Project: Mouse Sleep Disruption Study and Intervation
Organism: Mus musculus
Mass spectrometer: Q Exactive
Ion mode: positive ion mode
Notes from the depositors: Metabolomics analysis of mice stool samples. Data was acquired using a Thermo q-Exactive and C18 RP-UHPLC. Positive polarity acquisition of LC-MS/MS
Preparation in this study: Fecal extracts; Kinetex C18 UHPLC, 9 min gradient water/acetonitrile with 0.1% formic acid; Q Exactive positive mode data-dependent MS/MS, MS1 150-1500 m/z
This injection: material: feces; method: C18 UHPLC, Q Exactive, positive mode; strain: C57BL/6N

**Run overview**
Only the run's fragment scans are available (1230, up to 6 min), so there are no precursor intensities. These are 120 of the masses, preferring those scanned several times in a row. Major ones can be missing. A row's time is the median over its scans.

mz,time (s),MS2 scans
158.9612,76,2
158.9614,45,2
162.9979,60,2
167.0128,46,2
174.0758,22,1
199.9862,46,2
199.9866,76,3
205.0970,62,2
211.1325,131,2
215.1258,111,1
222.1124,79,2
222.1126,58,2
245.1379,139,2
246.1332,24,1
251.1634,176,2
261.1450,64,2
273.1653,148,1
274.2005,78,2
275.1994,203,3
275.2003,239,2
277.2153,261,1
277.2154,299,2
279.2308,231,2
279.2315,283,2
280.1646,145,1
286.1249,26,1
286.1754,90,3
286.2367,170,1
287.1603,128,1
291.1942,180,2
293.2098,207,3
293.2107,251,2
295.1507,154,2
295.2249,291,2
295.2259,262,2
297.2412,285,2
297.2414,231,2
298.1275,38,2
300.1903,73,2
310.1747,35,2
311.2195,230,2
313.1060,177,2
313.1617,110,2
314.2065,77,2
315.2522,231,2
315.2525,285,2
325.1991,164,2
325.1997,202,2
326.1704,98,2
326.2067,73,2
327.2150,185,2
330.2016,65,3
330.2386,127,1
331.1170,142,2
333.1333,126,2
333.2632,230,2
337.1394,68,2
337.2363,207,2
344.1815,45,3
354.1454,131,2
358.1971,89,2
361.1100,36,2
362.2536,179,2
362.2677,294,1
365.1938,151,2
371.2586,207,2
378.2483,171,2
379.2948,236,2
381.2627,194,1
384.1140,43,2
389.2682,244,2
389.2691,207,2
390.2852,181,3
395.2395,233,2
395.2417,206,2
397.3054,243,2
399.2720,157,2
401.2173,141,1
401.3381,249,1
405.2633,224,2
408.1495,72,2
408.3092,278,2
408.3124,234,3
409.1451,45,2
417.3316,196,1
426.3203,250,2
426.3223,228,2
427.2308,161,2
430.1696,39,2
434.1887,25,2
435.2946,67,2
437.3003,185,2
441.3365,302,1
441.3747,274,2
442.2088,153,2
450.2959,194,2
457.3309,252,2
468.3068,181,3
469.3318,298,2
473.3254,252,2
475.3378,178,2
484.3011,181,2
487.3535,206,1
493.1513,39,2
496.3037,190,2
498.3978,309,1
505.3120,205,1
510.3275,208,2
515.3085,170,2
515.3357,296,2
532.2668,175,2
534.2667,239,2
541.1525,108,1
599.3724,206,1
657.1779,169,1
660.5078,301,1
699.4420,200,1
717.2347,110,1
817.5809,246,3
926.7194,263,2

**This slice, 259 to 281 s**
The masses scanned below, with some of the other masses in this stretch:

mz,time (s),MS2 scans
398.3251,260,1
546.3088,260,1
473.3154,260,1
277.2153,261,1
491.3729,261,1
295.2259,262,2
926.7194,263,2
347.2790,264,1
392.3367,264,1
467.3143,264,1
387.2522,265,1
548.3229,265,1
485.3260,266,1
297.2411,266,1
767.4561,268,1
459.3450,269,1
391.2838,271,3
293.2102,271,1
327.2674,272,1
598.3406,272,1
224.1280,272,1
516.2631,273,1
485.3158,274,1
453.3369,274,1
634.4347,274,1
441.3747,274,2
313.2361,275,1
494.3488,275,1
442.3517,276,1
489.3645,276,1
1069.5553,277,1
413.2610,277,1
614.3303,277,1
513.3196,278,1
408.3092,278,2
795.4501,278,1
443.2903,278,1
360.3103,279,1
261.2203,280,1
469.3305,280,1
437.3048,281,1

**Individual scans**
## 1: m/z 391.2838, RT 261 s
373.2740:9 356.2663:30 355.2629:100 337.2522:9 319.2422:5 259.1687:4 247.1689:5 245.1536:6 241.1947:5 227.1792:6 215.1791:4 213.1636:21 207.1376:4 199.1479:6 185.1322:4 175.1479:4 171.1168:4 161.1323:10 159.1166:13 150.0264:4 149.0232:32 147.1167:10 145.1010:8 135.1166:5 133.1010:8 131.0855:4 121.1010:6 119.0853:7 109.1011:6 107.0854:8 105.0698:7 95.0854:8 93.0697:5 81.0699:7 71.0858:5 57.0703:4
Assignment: [M+H-H2O]+ of C24H40O5; probably cholic acid, CC(CCC(=O)O)C1CCC2C3C(O)CC4CC(O)CCC4(C)C3CC(O)C12C or a near isomer. Class: Steroids and steroid derivatives.
Fragment ions:
- 57.0703 C4H9+
- 71.0858 C5H11+
- 81.0699 C6H9+
- 93.0697 C7H9+
- 95.0854 C7H11+
- 105.0698 C8H9+
- 107.0854 C8H11+
- 109.1011 C8H13+
- 119.0853 C9H11+
- 133.1010 C10H13+
- 135.1166 C10H15+
- 145.1010 C11H13+
- 147.1167 C11H15+
- 149.0232 C8H5O3+
- 159.1166 C12H15+
- 161.1323 C12H17+
- 171.1168 C13H15+
- 185.1322 C14H17+
- 199.1479 C15H19+
- 207.1376 C13H19O2+
- 213.1636 C16H21+
- 215.1791 C16H23+
- 227.1792 C17H23+
- 241.1947 C18H25+
- 245.1536 C16H21O2+
- 247.1689 C16H23O2+
- 319.2422 C24H31+
- 337.2522 C24H33O+ (loss of 3 H2O)
- 355.2629 C24H35O2+ (loss of 2 H2O)
- 373.2740 C24H37O3+ (loss of H2O)
Ranked candidates:
- cholic acid, CC(CCC(=O)O)C1CCC2C3C(O)CC4CC(O)CCC4(C)C3CC(O)C12C as [M+H-H2O]+: 0.35
- CC(CCC(=O)O)C1CCC2C3CCC4CC(O)CCC4(C)C34OC4CC12C as [M+H]+: 0.04
- 3beta-Hydroxy-11-oxo-5beta-cholan-24-oic Acid, CC(CCC(=O)O)C1CCC2C3CCC4CC(O)CCC4(C)C3C(=O)CC12C as [M+H]+: 0.04
- CC(CCC(=O)O)C1CCC2C3C(O)CC4CC(O)CCC4(C)C3C(O)CC12C as [M+H-H2O]+: 0.04
- 3alpha,12alpha,15alpha-Trihydroxy-5beta-cholan-24-oic Acid, CC(CCC(=O)O)C1CC(O)C2C3CCC4CC(O)CCC4(C)C3CC(O)C12C as [M+H-H2O]+: 0.04
- not listed: 0.49

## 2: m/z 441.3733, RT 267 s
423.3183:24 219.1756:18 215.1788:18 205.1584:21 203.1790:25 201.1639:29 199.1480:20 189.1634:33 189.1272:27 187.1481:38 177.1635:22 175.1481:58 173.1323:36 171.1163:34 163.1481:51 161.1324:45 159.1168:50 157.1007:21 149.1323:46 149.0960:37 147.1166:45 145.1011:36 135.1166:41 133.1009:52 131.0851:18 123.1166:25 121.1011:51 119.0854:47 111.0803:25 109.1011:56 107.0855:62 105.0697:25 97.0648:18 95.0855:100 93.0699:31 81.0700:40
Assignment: Composition C30H49O2+; not identified further.
Fragment ions:
- 81.0700 C6H9+
- 93.0699 C7H9+
- 95.0855 C7H11+
- 97.0648 C6H9O+
- 105.0697 C8H9+
- 107.0855 C8H11+
- 109.1011 C8H13+
- 111.0803 C7H11O+
- 119.0854 C9H11+
- 123.1166 C9H15+
- 131.0851 C10H11+
- 133.1009 C10H13+
- 135.1166 C10H15+
- 145.1011 C11H13+
- 147.1166 C11H15+
- 149.0960 C10H13O+
- 149.1323 C11H17+
- 157.1007 C12H13+
- 159.1168 C12H15+
- 161.1324 C12H17+
- 163.1481 C12H19+
- 171.1163 C13H15+
- 173.1323 C13H17+
- 175.1481 C13H19+
- 177.1635 C13H21+
- 187.1481 C14H19+
- 189.1272 C13H17O+
- 189.1634 C14H21+
- 199.1480 C15H19+
- 201.1639 C15H21+
- 203.1790 C15H23+
- 205.1584 C14H21O+
- 215.1788 C16H23+

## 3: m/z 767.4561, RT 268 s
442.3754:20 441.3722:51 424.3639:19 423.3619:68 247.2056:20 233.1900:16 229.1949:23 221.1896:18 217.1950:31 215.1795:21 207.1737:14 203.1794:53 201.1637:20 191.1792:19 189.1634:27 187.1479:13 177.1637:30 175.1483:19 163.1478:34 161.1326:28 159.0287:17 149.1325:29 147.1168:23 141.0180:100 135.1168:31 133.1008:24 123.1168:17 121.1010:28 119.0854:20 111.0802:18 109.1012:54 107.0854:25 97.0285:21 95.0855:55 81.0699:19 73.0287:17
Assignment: [M+H]+ of C41H66O13; probably Soyasaponin IV, CC1(C)CC(O)C2(C)CCC3(C)C(=CCC4C5(C)CCC(OC6OC(C(=O)O)C(O)C(O)C6OC6OCC(O)C(O)C6O)C(C)(CO)C5CCC43C)C2C1 or a near isomer.
Fragment ions:
- 73.0287 C3H5O2+
- 81.0699 C6H9+
- 95.0855 C7H11+
- 97.0285 C5H5O2+
- 107.0854 C8H11+
- 109.1012 C8H13+
- 111.0802 C7H11O+
- 119.0854 C9H11+
- 123.1168 C9H15+
- 133.1008 C10H13+
- 135.1168 C10H15+
- 141.0180 C6H5O4+
- 147.1168 C11H15+
- 149.1325 C11H17+
- 159.0287 C6H7O5+
- 161.1326 C12H17+
- 163.1478 C12H19+
- 175.1483 C13H19+
- 177.1637 C13H21+
- 187.1479 C14H19+
- 189.1634 C14H21+
- 191.1792 C14H23+
- 201.1637 C15H21+
- 203.1794 C15H23+
- 207.1737 C14H23O+
- 215.1795 C16H23+
- 217.1950 C16H25+
- 221.1896 C15H25O+
- 229.1949 C17H25+
- 233.1900 C16H25O+
- 247.2056 C17H27O+
- 423.3619 C30H47O+
- 441.3722 C30H49O2+
Ranked candidates for C41H66O13 [M+H]+:
- Soyasaponin IV, CC1(C)CC(O)C2(C)CCC3(C)C(=CCC4C5(C)CCC(OC6OC(C(=O)O)C(O)C(O)C6OC6OCC(O)C(O)C6O)C(C)(CO)C5CCC43C)C2C1: 0.18
- not listed: 0.82

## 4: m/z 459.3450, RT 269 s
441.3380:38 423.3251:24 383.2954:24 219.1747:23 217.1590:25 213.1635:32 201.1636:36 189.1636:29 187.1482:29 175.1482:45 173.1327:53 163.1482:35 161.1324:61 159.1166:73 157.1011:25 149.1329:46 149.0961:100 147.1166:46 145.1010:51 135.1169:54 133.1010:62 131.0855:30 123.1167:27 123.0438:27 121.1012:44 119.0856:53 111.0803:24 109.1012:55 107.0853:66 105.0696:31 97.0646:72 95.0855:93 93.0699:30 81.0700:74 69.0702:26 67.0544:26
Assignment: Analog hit: alisol A 24-acetate | CC(=O)OC(C(O)CC(C)C1=C2CC(O)C3C4(C)CCC(=O)C(C)(C)C4CCC3(C)C2(C)CC1)C(C)(C)O | [M+H-H2O]+ | delta -56.0262 | -C3H4O. That gives C29H47O4+. Treat the relationship as a lead only.
Fragment ions:
- 67.0544 C5H7+
- 69.0702 C5H9+
- 81.0700 C6H9+
- 93.0699 C7H9+
- 95.0855 C7H11+
- 97.0646 C6H9O+
- 105.0696 C8H9+
- 107.0853 C8H11+
- 109.1012 C8H13+
- 119.0856 C9H11+
- 123.1167 C9H15+
- 131.0855 C10H11+
- 133.1010 C10H13+
- 135.1169 C10H15+
- 145.1010 C11H13+
- 147.1166 C11H15+
- 149.0961 C10H13O+
- 149.1329 C11H17+
- 157.1011 C12H13+
- 159.1166 C12H15+
- 161.1324 C12H17+
- 163.1482 C12H19+
- 173.1327 C13H17+
- 175.1482 C13H19+
- 187.1482 C14H19+
- 189.1636 C14H21+
- 201.1636 C15H21+
- 213.1635 C16H21+
- 217.1590 C15H21O+
- 219.1747 C15H23O+
- 383.2954 C26H39O2+ (loss of C3H8O2)

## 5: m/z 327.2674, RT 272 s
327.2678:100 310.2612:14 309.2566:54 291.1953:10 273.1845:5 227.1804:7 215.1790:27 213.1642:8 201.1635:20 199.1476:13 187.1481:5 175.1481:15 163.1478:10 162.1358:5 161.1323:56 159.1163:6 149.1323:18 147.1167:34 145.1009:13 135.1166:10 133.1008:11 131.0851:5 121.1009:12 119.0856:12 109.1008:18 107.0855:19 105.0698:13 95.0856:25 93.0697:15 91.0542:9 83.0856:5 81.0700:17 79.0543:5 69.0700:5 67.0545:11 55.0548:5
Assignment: Composition C23H35O+; not identified further.
Fragment ions:
- 55.0548 C4H7+
- 67.0545 C5H7+
- 69.0700 C5H9+
- 79.0543 C6H7+
- 81.0700 C6H9+
- 83.0856 C6H11+
- 91.0542 C7H7+
- 93.0697 C7H9+
- 95.0856 C7H11+
- 105.0698 C8H9+
- 107.0855 C8H11+
- 109.1008 C8H13+
- 119.0856 C9H11+
- 131.0851 C10H11+
- 133.1008 C10H13+
- 135.1166 C10H15+
- 145.1009 C11H13+
- 147.1167 C11H15+
- 149.1323 C11H17+
- 159.1163 C12H15+
- 161.1323 C12H17+
- 163.1478 C12H19+
- 175.1481 C13H19+
- 187.1481 C14H19+
- 199.1476 C15H19+
- 201.1635 C15H21+
- 213.1642 C16H21+
- 215.1790 C16H23+
- 227.1804 C17H23+
- 309.2566 C23H33+ (loss of H2O)
- 327.2678 C23H35O+ precursor

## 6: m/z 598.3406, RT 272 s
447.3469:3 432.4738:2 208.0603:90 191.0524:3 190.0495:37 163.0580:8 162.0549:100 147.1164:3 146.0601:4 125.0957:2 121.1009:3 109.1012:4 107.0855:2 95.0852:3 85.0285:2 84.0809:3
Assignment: Candidate ion formulas, none certain: C31H52NO8S+ 0.22.

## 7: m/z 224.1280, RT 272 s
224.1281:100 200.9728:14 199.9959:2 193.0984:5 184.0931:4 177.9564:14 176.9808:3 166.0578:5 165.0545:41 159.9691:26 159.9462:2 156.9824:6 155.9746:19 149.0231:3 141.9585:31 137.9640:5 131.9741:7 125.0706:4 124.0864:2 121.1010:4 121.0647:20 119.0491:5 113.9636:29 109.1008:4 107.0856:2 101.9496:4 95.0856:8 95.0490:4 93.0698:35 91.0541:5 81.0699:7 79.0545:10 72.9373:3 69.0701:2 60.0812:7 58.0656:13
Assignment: Composition C12H18NO3+; not identified further.

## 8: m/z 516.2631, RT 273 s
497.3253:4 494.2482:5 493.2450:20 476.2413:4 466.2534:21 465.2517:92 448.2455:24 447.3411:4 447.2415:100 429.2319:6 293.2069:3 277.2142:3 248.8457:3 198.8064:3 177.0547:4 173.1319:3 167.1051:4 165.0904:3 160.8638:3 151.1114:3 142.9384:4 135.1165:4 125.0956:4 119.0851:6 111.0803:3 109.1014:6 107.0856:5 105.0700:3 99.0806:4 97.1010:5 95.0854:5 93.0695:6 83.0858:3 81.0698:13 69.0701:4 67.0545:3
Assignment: By mass alone: 119.0851 C9H11+, 109.1014 C8H13+, 93.0695 C7H9+, 81.0698 C6H9+. Candidate ion formulas, none certain: C25H42NO8S+ 0.20.

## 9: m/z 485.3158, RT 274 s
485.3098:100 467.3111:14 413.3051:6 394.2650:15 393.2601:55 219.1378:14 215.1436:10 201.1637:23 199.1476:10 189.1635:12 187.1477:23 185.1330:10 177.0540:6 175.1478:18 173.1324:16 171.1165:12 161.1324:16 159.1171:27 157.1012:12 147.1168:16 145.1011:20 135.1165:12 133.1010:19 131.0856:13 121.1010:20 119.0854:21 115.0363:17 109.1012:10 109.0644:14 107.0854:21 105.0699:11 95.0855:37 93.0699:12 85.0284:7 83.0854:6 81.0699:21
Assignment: By mass alone: 173.1324 C13H17+, 171.1165 C13H15+, 161.1324 C12H17+, 159.1171 C12H15+, 157.1012 C12H13+, 147.1168 C11H15+, 145.1011 C11H13+, 135.1165 C10H15+, 133.1010 C10H13+, 131.0856 C10H11+, 119.0854 C9H11+, 109.1012 C8H13+, 107.0854 C8H11+, 105.0699 C8H9+, 95.0855 C7H11+, 93.0699 C7H9+, 85.0284 C4H5O2+, 83.0854 C6H11+, 81.0699 C6H9+.

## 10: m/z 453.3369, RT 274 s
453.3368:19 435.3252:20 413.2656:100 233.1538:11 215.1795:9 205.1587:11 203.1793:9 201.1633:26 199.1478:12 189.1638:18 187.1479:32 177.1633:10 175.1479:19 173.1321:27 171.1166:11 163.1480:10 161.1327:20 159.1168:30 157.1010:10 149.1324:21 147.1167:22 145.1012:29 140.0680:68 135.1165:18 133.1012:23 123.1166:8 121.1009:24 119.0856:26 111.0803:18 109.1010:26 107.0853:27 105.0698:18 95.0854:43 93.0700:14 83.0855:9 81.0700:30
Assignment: Composition C30H45O3+; not identified further.
Fragment ions:
- 81.0700 C6H9+
- 83.0855 C6H11+
- 93.0700 C7H9+
- 95.0854 C7H11+
- 105.0698 C8H9+
- 107.0853 C8H11+
- 109.1010 C8H13+
- 111.0803 C7H11O+
- 119.0856 C9H11+
- 123.1166 C9H15+
- 133.1012 C10H13+
- 135.1165 C10H15+
- 145.1012 C11H13+
- 147.1167 C11H15+
- 149.1324 C11H17+
- 157.1010 C12H13+
- 159.1168 C12H15+
- 161.1327 C12H17+
- 163.1480 C12H19+
- 171.1166 C13H15+
- 173.1321 C13H17+
- 175.1479 C13H19+
- 177.1633 C13H21+
- 187.1479 C14H19+
- 189.1638 C14H21+
- 199.1478 C15H19+
- 201.1633 C15H21+
- 203.1793 C15H23+
- 205.1587 C14H21O+
- 215.1795 C16H23+
- 233.1538 C15H21O2+
- 435.3252 C30H43O2+ (loss of H2O)
- 453.3368 C30H45O3+ precursor

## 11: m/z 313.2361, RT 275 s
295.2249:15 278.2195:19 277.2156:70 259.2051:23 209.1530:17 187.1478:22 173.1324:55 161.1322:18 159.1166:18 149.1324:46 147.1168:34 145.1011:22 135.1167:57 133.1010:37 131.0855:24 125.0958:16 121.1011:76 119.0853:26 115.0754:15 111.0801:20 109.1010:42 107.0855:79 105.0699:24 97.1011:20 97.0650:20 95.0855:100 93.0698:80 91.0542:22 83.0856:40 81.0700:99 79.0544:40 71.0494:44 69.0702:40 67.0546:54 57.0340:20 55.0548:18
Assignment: Tentatively the lipid FA 18:1;O3 (C18H34O5, [M+H-H2O]+).
Fragment ions:
- 55.0548 C4H7+
- 57.0340 C3H5O+
- 67.0546 C5H7+
- 69.0702 C5H9+
- 71.0494 C4H7O+
- 79.0544 C6H7+
- 81.0700 C6H9+
- 83.0856 C6H11+
- 91.0542 C7H7+
- 93.0698 C7H9+
- 95.0855 C7H11+
- 97.0650 C6H9O+
- 97.1011 C7H13+
- 105.0699 C8H9+
- 107.0855 C8H11+
- 109.1010 C8H13+
- 111.0801 C7H11O+
- 115.0754 C6H11O2+
- 119.0853 C9H11+
- 125.0958 C8H13O+
- 131.0855 C10H11+
- 133.1010 C10H13+
- 135.1167 C10H15+
- 145.1011 C11H13+
- 147.1168 C11H15+
- 149.1324 C11H17+
- 159.1166 C12H15+
- 161.1322 C12H17+
- 209.1530 C13H21O2+
- 259.2051 C18H27O+ (loss of 3 H2O)
- 277.2156 C18H29O2+ (loss of 2 H2O)
- 295.2249 C18H31O3+ (loss of H2O)

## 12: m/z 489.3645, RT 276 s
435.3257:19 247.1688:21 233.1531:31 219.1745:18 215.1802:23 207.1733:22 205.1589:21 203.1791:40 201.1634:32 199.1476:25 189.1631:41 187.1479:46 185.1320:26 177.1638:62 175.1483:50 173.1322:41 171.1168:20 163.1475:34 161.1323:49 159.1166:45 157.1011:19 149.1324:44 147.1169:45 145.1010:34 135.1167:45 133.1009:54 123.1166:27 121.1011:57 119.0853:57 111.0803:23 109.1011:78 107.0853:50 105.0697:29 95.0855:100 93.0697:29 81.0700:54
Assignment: By mass alone: 173.1322 C13H17+, 171.1168 C13H15+, 163.1475 C12H19+, 161.1323 C12H17+, 159.1166 C12H15+, 157.1011 C12H13+, 149.1324 C11H17+, 147.1169 C11H15+, 145.1010 C11H13+, 135.1167 C10H15+, 133.1009 C10H13+, 123.1166 C9H15+, 119.0853 C9H11+, 109.1011 C8H13+, 107.0853 C8H11+, 105.0697 C8H9+, 95.0855 C7H11+, 93.0697 C7H9+, 81.0700 C6H9+. Candidate ion formulas, none certain: C24H49N4O6+ 0.23.

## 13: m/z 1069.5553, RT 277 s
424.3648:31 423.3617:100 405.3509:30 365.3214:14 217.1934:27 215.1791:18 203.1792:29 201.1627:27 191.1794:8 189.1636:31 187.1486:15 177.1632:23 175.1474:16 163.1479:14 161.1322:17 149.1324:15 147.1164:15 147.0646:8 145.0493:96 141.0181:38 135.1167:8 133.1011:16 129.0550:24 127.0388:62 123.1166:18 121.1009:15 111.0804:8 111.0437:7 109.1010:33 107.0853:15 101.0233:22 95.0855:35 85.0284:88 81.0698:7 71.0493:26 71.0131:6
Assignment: [M+H]+ of C54H84O21; probably Soyasaponin bg, CC1=C(O)C(=O)CC(OC2CC(C)(C)CC3C4=CCC5C6(C)CCC(OC7OC(C(=O)O)C(O)C(O)C7OC7OC(CO)C(O)C(O)C7OC7OC(C)C(O)C(O)C7O)C(C)(CO)C6CCC5(C)C4(C)CCC23C)O1 or a near isomer.
Fragment ions:
- 71.0131 C3H3O2+
- 71.0493 C4H7O+
- 81.0698 C6H9+
- 85.0284 C4H5O2+
- 95.0855 C7H11+
- 101.0233 C4H5O3+
- 107.0853 C8H11+
- 109.1010 C8H13+
- 111.0437 C6H7O2+
- 111.0804 C7H11O+
- 123.1166 C9H15+
- 127.0388 C6H7O3+
- 129.0550 C6H9O3+
- 133.1011 C10H13+
- 135.1167 C10H15+
- 141.0181 C6H5O4+
- 145.0493 C6H9O4+
- 147.0646 C6H11O4+
- 147.1164 C11H15+
- 149.1324 C11H17+
- 161.1322 C12H17+
- 163.1479 C12H19+
- 175.1474 C13H19+
- 177.1632 C13H21+
- 187.1486 C14H19+
- 189.1636 C14H21+
- 191.1794 C14H23+
- 201.1627 C15H21+
- 203.1792 C15H23+
- 215.1791 C16H23+
- 365.3214 C27H41+
- 405.3509 C30H45+
- 423.3617 C30H47O+
Ranked candidates:
- Soyasaponin bg, CC1=C(O)C(=O)CC(OC2CC(C)(C)CC3C4=CCC5C6(C)CCC(OC7OC(C(=O)O)C(O)C(O)C7OC7OC(CO)C(O)C(O)C7OC7OC(C)C(O)C(O)C7O)C(C)(CO)C6CCC5(C)C4(C)CCC23C)O1 as [M+H]+: 0.21
- Primulic acid, CC1OC(OC2C(OC3CCC4(C)C(CCC5(C)C4CC=C4C6CC(C)(C)CCC6(CO)C(O)CC45C)C3(C)C)OC(C(=O)O)C(OC3OC(COC4OC(CO)C(O)C(O)C4O)C(O)C(O)C3O)C2O)C(O)C(O)C1O as [M+H-2H2O]+: 0.03
- not listed: 0.76

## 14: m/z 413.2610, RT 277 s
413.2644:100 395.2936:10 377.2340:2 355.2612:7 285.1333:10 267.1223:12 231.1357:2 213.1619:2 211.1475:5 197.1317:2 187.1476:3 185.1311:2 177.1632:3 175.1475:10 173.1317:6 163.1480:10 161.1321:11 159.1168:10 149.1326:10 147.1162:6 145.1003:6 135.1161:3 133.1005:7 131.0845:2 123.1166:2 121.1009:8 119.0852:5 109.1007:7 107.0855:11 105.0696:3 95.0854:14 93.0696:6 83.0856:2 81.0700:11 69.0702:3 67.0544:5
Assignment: By mass alone: 173.1317 C13H17+, 163.1480 C12H19+, 161.1321 C12H17+, 159.1168 C12H15+, 149.1326 C11H17+, 147.1162 C11H15+, 145.1003 C11H13+, 135.1161 C10H15+, 133.1005 C10H13+, 123.1166 C9H15+, 119.0852 C9H11+, 109.1007 C8H13+, 107.0855 C8H11+, 105.0696 C8H9+, 95.0854 C7H11+, 93.0696 C7H9+, 83.0856 C6H11+, 81.0700 C6H9+, 69.0702 C5H9+, 67.0544 C5H7+.

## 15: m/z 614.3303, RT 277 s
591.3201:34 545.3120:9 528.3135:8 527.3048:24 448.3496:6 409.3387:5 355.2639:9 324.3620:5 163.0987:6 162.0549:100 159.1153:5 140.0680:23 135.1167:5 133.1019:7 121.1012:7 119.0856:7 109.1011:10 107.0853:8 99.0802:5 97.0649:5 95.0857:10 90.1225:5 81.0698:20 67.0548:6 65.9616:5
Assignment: Tentative composition C34H48NO9+.
Fragment ions:
- 67.0548 C5H7+
- 81.0698 C6H9+
- 95.0857 C7H11+
- 97.0649 C6H9O+
- 99.0802 C6H11O+
- 107.0853 C8H11+
- 109.1011 C8H13+
- 119.0856 C9H11+
- 133.1019 C10H13+
- 135.1167 C10H15+
- 162.0549 C9H8NO2+
- 355.2639 C24H35O2+
- 545.3120 C31H45O8+ (loss of C3H3NO)
Ranked candidates for C34H47NO9 [M+H]+:
- Oleficin, CC(C=CC=CC=CC=CC=CC(O)=C1C(=O)C(CCC(=O)O)N(C)C1=O)=CC(C)C(OC1CC(O)C(O)C(C)O1)C(C)C: 0.25
- not listed: 0.75

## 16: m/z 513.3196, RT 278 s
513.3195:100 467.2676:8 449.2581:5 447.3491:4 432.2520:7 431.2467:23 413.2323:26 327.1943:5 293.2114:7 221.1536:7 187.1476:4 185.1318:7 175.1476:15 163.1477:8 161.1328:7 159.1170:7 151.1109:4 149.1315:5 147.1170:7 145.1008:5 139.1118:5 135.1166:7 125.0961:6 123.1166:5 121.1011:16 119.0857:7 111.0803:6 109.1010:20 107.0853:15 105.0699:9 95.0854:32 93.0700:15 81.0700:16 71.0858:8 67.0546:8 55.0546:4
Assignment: Likely formula C29H46O6 ([M+Na]+, ion C29H46NaO6+). This scan alone may not settle the call.
Fragment ions:
- 55.0546 C4H7+
- 67.0546 C5H7+
- 71.0858 C5H11+
- 81.0700 C6H9+
- 93.0700 C7H9+
- 95.0854 C7H11+
- 105.0699 C8H9+
- 107.0853 C8H11+
- 109.1010 C8H13+
- 111.0803 C7H11O+
- 119.0857 C9H11+
- 123.1166 C9H15+
- 125.0961 C8H13O+
- 135.1166 C10H15+
- 139.1118 C9H15O+
- 145.1008 C11H13+
- 147.1170 C11H15+
- 149.1315 C11H17+
- 151.1109 C10H15O+
- 159.1170 C12H15+
- 161.1328 C12H17+
- 163.1477 C12H19+
- 175.1476 C13H19+
- 185.1318 C14H17+
- 187.1476 C14H19+
- 221.1536 C14H21O2+
- 293.2114 C18H29O3+
- 513.3195 C29H46NaO6+ precursor
Ranked candidates for C29H46O6 [M+Na]+:
- C=C(C)C(CC(O)C(C)(O)C1CCC2C3=CC(=O)C4CC(O)C(O)CC4(C)C3CCC21C)C(C)O: 0.12
- not listed: 0.88

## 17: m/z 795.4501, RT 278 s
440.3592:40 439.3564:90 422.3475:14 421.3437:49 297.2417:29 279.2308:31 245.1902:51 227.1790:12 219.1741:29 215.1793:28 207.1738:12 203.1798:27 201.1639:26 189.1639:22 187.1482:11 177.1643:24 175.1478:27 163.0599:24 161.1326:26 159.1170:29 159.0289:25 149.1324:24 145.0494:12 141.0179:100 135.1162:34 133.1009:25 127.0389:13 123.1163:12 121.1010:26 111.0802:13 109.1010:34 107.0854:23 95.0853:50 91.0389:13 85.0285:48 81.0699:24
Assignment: Likely formula C42H66O14 ([M+H]+, ion C42H67O14+). Class: Prenol lipids.
Fragment ions:
- 81.0699 C6H9+
- 85.0285 C4H5O2+
- 91.0389 C3H7O3+
- 95.0853 C7H11+
- 107.0854 C8H11+
- 109.1010 C8H13+
- 111.0802 C7H11O+
- 123.1163 C9H15+
- 127.0389 C6H7O3+
- 133.1009 C10H13+
- 135.1162 C10H15+
- 141.0179 C6H5O4+
- 145.0494 C6H9O4+
- 149.1324 C11H17+
- 159.0289 C6H7O5+
- 159.1170 C12H15+
- 161.1326 C12H17+
- 163.0599 C6H11O5+
- 175.1478 C13H19+
- 177.1643 C13H21+
- 187.1482 C14H19+
- 189.1639 C14H21+
- 201.1639 C15H21+
- 203.1798 C15H23+
- 207.1738 C14H23O+
- 215.1793 C16H23+
- 219.1741 C15H23O+
- 227.1790 C17H23+
- 245.1902 C17H25O+
- 279.2308 C18H31O2+
- 297.2417 C18H33O3+
- 421.3437 C30H45O+
- 439.3564 C30H47O2+
Ranked candidates for C42H66O14 [M+H]+:
- CC1(C)CC(=O)C2(C)CCC3(C)C(=CCC4C5(C)CCC(OC6OC(C(=O)O)C(O)C(O)C6OC6OC(CO)C(O)C(O)C6O)C(C)(CO)C5CCC43C)C2C1: 0.14
- not listed: 0.86

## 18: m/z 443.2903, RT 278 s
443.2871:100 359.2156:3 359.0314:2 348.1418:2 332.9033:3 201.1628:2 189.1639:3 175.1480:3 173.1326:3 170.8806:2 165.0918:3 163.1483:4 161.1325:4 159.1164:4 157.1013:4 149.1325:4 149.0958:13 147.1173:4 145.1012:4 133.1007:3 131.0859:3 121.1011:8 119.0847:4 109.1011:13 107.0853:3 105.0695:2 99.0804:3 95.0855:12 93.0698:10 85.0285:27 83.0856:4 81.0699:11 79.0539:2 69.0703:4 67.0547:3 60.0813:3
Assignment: By mass alone: 173.1326 C13H17+, 165.0918 C10H13O2+, 163.1483 C12H19+, 161.1325 C12H17+, 159.1164 C12H15+, 157.1013 C12H13+, 149.1325 C11H17+, 147.1173 C11H15+, 145.1012 C11H13+, 133.1007 C10H13+, 131.0859 C10H11+, 119.0847 C9H11+, 109.1011 C8H13+, 107.0853 C8H11+, 105.0695 C8H9+, 95.0855 C7H11+, 93.0698 C7H9+, 85.0285 C4H5O2+, 83.0856 C6H11+, 81.0699 C6H9+, 79.0539 C6H7+, 69.0703 C5H9+, 67.0547 C5H7+, 60.0813 C3H10N+. Candidate ion formulas, none certain: C26H39N2O4+ 0.46.

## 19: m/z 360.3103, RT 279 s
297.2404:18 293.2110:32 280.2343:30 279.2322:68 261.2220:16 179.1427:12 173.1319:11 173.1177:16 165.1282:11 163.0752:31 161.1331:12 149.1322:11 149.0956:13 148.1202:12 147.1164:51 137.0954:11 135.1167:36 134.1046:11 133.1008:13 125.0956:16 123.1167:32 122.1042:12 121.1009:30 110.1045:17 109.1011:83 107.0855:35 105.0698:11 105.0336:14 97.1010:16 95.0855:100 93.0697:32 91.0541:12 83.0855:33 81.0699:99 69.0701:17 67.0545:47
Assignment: Likely formula C20H38O4 ([M+NH4]+, ion C20H42NO4+).
Fragment ions:
- 67.0545 C5H7+
- 69.0701 C5H9+
- 81.0699 C6H9+
- 83.0855 C6H11+
- 91.0541 C7H7+
- 93.0697 C7H9+
- 95.0855 C7H11+
- 97.1010 C7H13+
- 105.0336 C7H5O+
- 105.0698 C8H9+
- 107.0855 C8H11+
- 109.1011 C8H13+
- 123.1167 C9H15+
- 125.0956 C8H13O+
- 133.1008 C10H13+
- 135.1167 C10H15+
- 137.0954 C9H13O+
- 147.1164 C11H15+
- 149.0956 C10H13O+
- 149.1322 C11H17+
- 161.1331 C12H17+
- 165.1282 C11H17O+
- 173.1177 C9H17O3+
- 173.1319 C13H17+
- 179.1427 C12H19O+
- 261.2220 C18H29O+
- 279.2322 C18H31O2+
- 297.2404 C18H33O3+

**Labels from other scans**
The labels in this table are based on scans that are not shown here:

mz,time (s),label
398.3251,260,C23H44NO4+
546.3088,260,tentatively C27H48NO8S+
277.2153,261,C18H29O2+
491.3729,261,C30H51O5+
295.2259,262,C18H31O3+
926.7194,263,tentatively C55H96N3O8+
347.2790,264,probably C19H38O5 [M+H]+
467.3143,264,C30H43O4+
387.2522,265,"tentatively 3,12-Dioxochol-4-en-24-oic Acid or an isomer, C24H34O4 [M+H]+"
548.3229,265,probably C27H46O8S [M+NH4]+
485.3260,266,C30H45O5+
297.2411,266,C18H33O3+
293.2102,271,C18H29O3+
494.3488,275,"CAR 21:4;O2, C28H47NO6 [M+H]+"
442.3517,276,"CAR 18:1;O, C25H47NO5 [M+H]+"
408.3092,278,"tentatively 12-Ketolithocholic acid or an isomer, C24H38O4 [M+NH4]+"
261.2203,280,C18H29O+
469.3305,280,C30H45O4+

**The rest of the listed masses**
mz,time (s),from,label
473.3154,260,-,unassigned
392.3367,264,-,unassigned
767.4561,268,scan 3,"likely Soyasaponin IV or an isomer, C41H66O13 [M+H]+"
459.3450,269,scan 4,C29H47O4+
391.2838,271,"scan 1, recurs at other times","likely cholic acid or an isomer, C24H40O5 [M+H-H2O]+ (perhaps background, or a peak's tail)"
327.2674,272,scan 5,C23H35O+
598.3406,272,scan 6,unassigned
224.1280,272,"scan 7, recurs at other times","probably C12H18NO3+ (perhaps background, or a peak's tail)"
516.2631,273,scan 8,unassigned
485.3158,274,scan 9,unassigned
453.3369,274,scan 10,C30H45O3+
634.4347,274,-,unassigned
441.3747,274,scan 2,C30H49O2+
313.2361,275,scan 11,"tentatively FA 18:1;O3, C18H34O5 [M+H-H2O]+"
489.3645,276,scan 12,unassigned
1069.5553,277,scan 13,"likely Soyasaponin bg or an isomer, C54H84O21 [M+H]+"
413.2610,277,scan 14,unassigned
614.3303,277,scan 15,tentatively C34H48NO9+
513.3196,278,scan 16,probably C29H46O6 [M+Na]+
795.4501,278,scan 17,probably C42H66O14 [M+H]+
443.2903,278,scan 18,unassigned
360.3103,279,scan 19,probably C20H38O4 [M+NH4]+
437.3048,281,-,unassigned